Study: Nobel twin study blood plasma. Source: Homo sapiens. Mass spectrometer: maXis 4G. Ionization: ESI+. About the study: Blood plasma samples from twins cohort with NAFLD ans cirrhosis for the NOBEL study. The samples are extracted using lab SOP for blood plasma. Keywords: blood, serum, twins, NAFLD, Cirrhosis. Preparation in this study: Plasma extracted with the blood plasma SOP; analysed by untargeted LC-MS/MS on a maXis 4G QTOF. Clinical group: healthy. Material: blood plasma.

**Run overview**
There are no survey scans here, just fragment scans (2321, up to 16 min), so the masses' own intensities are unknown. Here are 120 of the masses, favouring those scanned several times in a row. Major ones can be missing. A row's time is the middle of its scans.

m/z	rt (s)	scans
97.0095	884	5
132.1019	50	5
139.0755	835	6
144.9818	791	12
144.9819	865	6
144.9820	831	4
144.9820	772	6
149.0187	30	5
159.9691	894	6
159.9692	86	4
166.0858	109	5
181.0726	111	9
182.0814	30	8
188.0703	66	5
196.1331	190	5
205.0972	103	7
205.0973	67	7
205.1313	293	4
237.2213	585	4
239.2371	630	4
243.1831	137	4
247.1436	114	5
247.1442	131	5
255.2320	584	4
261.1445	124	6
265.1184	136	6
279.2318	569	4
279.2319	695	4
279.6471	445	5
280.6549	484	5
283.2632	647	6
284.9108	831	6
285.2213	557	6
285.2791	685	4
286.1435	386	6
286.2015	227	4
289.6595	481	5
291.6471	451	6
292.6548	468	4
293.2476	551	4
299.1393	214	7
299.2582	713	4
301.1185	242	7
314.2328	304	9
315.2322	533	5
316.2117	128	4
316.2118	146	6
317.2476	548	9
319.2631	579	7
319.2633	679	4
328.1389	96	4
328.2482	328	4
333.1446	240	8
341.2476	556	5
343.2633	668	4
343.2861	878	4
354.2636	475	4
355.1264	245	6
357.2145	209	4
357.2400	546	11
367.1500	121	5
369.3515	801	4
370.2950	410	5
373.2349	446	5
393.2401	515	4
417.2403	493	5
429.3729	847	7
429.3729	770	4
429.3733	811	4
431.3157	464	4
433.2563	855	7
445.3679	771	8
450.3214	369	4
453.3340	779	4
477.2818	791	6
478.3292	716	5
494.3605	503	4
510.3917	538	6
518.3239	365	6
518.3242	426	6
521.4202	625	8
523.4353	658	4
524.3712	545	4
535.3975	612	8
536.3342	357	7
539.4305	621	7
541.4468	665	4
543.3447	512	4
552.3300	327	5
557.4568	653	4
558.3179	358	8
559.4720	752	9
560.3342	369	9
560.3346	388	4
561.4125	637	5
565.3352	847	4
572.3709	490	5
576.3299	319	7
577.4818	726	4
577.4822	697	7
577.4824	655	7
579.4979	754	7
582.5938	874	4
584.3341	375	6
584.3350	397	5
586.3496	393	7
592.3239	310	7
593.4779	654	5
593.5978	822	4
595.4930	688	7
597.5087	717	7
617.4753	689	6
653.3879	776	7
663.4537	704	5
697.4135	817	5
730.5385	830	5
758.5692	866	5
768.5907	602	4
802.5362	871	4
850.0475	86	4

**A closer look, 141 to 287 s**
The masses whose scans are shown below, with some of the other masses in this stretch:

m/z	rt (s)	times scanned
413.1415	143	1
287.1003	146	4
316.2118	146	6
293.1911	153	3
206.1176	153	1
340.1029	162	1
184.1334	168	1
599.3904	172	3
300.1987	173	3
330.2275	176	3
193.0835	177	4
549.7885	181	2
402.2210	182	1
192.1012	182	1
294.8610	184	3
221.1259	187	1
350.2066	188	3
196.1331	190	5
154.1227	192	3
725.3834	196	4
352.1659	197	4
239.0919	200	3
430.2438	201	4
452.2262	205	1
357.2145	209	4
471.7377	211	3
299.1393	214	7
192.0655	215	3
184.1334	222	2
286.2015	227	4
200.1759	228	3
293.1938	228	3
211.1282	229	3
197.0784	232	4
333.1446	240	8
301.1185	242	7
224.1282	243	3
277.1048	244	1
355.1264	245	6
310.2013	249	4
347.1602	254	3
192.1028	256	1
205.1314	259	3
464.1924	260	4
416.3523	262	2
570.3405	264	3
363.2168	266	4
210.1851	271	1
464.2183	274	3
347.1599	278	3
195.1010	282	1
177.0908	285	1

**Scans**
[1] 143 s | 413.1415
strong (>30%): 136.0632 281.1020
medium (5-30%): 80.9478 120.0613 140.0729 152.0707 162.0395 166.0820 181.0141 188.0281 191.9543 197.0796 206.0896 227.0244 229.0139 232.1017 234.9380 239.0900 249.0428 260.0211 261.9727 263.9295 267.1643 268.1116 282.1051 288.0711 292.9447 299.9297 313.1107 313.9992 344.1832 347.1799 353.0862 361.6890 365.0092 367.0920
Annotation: Tentatively N6-Threonylcarbamoyladenosine, CC(O)C(NC(=O)Nc1ncnc2c1ncn2C1OC(CO)C(O)C1O)C(=O)O (C15H20N6O8, [M+H]+). (p = 0.51). Likely class: Purine nucleosides.
Annotated peaks: m/z 313.1107 C7H17N6O8+ | m/z 288.0711 C11H14NO8+ | m/z 239.0900 C10H13N3O4+• | m/z 197.0796 C8H11N3O3+• | m/z 166.0820 C4H12N3O4+ | m/z 162.0395 C5H8NO5+ | m/z 152.0707 C8H10NO2+ | m/z 136.0632 C7H8N2O+•
Ranked candidates for C15H20N6O8 [M+H]+: N6-Threonylcarbamoyladenosine, CC(O)C(NC(=O)Nc1ncnc2c1ncn2C1OC(CO)C(O)C1O)C(=O)O, p=0.51 | CC(O)C(NC(=O)Nc1ncnc2c1ncn2C1(O)COC(CO)C1O)C(=O)O, p=0.05 | CC(O)C(NC(=O)Nc1ncnc2c1ncn2C1(CO)OCC(O)C1O)C(=O)O, p=0.05 | none of these, p=0.39

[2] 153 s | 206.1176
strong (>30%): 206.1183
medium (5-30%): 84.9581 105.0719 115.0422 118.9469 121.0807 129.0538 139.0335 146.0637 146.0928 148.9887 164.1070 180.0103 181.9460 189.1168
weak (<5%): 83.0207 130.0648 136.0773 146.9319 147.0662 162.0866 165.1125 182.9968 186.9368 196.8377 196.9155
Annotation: Ion C12H16NO2+, likely [M+H]+ of C12H15NO2; structure open.

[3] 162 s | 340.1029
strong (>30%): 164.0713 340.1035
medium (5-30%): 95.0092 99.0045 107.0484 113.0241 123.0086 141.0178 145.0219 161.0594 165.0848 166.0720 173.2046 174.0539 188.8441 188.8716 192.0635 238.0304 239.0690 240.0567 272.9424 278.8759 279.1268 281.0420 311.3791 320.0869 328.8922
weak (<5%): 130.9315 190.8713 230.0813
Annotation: Ion C15H18NO8+, likely [M+H]+ of C15H17NO8; structure open. (p = 0.77).
Annotated peaks: m/z 340.1035 C15H18NO8+ (precursor) | m/z 230.0813 C13H12NO3+ | m/z 174.0539 C10H8NO2+ | m/z 164.0713 C9H10NO2+ | m/z 161.0594 C10H9O2+ | m/z 141.0178 C6H5O4+ | m/z 113.0241 C5H5O3+ | m/z 107.0484 C7H7O+

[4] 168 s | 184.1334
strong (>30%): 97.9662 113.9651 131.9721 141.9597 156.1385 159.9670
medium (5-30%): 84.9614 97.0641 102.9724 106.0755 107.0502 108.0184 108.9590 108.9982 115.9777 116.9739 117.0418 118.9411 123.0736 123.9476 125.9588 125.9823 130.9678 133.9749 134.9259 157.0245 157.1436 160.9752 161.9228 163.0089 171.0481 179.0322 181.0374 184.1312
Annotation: Ion formula probably C10H18NO2+. Some main peaks are unassigned, so the spectrum may be mixed.

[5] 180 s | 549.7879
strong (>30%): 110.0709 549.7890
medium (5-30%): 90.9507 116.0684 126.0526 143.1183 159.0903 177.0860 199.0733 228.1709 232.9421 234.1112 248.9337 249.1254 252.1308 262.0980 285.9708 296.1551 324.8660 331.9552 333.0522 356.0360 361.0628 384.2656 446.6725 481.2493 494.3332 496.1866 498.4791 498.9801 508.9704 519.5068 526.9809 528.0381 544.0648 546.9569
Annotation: Small ions: 143.1183 C7H15N2O+, 110.0709 C5H8N3+. Formula: undetermined. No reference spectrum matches.

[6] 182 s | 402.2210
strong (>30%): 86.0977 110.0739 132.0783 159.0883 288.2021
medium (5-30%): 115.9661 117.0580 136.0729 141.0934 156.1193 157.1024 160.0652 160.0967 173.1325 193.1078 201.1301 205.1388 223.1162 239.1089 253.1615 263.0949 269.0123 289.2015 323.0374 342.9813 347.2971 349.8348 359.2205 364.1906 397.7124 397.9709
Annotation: Small ions: 173.1325 C13H17+, 160.0967 C7H14NO3+. Formula: undetermined. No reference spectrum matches.

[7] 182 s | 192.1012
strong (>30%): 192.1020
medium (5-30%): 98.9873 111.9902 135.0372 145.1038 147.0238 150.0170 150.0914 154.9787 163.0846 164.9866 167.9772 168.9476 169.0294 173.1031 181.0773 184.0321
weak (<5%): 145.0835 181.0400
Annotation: Ion formula probably C11H14NO2+. This scan alone may not settle the call.

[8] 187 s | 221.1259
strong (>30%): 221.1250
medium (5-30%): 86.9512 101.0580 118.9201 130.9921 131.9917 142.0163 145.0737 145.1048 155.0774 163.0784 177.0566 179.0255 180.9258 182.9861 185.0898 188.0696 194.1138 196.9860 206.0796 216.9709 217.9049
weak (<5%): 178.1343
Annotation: Ion formula probably C10H18N2NaO2+. Another ion of the same compound would help confirm this.

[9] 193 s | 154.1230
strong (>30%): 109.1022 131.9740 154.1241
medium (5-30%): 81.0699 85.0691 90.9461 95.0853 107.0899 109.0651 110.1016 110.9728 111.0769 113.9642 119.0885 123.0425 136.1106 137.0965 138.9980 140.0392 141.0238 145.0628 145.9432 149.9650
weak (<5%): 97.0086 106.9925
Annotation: Losses from the precursor: NH3 to 137.0965, CH3NO to 109.1022, C2H7N to 109.0651. Small ions: 109.0651 C7H9O+, 95.0853 C7H11+, 81.0699 C6H9+. Formula: undetermined. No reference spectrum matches.

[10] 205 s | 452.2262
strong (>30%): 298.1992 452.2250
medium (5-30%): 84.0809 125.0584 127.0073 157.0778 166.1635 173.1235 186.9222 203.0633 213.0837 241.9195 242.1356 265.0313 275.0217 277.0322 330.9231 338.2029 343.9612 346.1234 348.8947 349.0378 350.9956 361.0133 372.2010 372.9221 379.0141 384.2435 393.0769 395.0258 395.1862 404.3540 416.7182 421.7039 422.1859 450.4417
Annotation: Composition C21H35NNaO8+; not identified further. Another ion of the same compound would help confirm this. Some main peaks are unassigned, so the spectrum may be mixed.

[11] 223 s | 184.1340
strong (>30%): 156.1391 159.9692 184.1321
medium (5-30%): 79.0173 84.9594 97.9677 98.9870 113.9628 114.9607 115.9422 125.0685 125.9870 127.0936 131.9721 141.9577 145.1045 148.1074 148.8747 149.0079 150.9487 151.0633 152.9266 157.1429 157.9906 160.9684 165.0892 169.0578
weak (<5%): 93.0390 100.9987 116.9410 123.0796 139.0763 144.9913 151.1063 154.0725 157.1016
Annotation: Losses from the precursor: CO to 156.1391. Formula: undetermined. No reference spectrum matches.

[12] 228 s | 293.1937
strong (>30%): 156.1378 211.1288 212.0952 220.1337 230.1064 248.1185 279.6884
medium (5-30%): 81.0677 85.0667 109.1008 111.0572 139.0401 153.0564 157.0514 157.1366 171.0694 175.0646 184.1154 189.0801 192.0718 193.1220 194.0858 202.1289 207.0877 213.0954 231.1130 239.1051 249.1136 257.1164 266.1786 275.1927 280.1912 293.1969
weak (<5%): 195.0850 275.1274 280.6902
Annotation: Small ions: 156.1378 C9H18NO+, 109.1008 C8H13+. Formula: undetermined. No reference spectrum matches.

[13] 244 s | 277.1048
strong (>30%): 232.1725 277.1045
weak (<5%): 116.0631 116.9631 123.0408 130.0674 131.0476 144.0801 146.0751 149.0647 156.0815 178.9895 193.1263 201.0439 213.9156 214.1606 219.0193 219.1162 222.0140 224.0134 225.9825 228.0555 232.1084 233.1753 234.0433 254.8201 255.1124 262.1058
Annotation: Ion formula probably C13H18NaO5+. Another ion of the same compound would help confirm this.

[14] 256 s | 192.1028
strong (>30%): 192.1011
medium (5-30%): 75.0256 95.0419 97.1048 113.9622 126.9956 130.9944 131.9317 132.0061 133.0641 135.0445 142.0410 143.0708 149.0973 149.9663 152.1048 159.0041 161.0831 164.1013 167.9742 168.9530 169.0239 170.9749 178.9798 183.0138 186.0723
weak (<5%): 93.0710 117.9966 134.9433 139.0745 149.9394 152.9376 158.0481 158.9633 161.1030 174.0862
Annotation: Losses from the precursor: HNCO to 149.0973. Formula: undetermined. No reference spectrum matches.

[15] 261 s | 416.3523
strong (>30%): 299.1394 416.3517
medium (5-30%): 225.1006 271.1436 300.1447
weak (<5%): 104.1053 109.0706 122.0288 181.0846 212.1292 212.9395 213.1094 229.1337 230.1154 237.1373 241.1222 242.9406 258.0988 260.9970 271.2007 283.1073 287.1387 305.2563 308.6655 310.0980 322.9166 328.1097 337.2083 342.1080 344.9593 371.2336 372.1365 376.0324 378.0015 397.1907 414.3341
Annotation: Ion formula probably C27H46NO2+.

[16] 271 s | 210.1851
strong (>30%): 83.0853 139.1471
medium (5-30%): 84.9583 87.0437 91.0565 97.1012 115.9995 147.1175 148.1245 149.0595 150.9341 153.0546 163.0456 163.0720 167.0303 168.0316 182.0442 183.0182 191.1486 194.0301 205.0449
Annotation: Ion formula probably C13H24NO+. (p = 0.88).
Annotated peaks: m/z 148.1245 C11H16+• | m/z 147.1175 C11H15+ | m/z 139.1471 C10H19+ | m/z 97.1012 C7H13+ | m/z 83.0853 C6H11+

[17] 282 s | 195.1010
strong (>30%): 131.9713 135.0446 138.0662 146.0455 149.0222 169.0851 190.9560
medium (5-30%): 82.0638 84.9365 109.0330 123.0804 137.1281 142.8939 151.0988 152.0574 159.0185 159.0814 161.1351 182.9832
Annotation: Ion formula probably C11H15O3+. This scan alone may not settle the call.

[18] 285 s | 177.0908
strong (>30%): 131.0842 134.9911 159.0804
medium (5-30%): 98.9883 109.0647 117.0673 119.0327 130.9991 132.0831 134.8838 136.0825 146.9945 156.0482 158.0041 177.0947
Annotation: Ion formula probably C11H13O2+.

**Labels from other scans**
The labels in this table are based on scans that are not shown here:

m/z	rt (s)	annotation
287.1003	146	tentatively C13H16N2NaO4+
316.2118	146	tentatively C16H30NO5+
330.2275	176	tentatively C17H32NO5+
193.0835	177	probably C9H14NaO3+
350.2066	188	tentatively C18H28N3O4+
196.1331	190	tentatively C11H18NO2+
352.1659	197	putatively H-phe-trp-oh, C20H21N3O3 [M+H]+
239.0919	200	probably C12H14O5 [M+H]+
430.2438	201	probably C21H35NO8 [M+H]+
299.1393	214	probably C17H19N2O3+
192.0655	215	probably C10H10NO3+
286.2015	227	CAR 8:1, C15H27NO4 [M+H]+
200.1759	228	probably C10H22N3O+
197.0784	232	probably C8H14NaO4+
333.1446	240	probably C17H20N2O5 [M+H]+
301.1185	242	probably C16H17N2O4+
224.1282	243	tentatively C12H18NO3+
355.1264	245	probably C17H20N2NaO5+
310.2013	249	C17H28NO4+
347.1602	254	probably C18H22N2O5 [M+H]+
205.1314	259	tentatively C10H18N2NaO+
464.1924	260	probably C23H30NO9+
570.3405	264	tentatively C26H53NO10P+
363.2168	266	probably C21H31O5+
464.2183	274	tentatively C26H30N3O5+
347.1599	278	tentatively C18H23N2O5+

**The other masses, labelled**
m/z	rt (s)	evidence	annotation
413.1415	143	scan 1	tentatively N6-Threonylcarbamoyladenosine, C15H20N6O8 [M+H]+
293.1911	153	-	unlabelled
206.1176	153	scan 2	probably C12H15NO2 [M+H]+
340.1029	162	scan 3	probably C15H17NO8 [M+H]+
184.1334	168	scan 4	tentatively C10H18NO2+ (the spectrum may be mixed)
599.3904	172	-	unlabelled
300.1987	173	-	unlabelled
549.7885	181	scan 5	unlabelled
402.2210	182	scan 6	unlabelled
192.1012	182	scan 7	tentatively C11H14NO2+
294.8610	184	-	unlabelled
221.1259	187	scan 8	tentatively C10H18N2NaO2+
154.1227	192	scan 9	unlabelled
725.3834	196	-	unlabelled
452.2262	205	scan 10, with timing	probably [M+Na]+ of the molecule that gives 430.2438 (C21H35NO8)
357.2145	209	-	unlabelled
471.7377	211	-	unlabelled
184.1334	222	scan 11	unlabelled
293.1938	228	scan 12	unlabelled
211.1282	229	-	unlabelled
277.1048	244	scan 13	tentatively C13H18NaO5+
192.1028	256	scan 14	unlabelled
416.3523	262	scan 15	tentatively C27H46NO2+
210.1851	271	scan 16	tentatively C13H24NO+
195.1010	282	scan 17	tentatively C11H15O3+
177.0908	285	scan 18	tentatively C11H13O2+

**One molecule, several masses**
- At 201 s, 2 masses probably come from one molecule, C21H35NO8: 430.2438 [M+H]+ and 452.2262 [M+Na]+.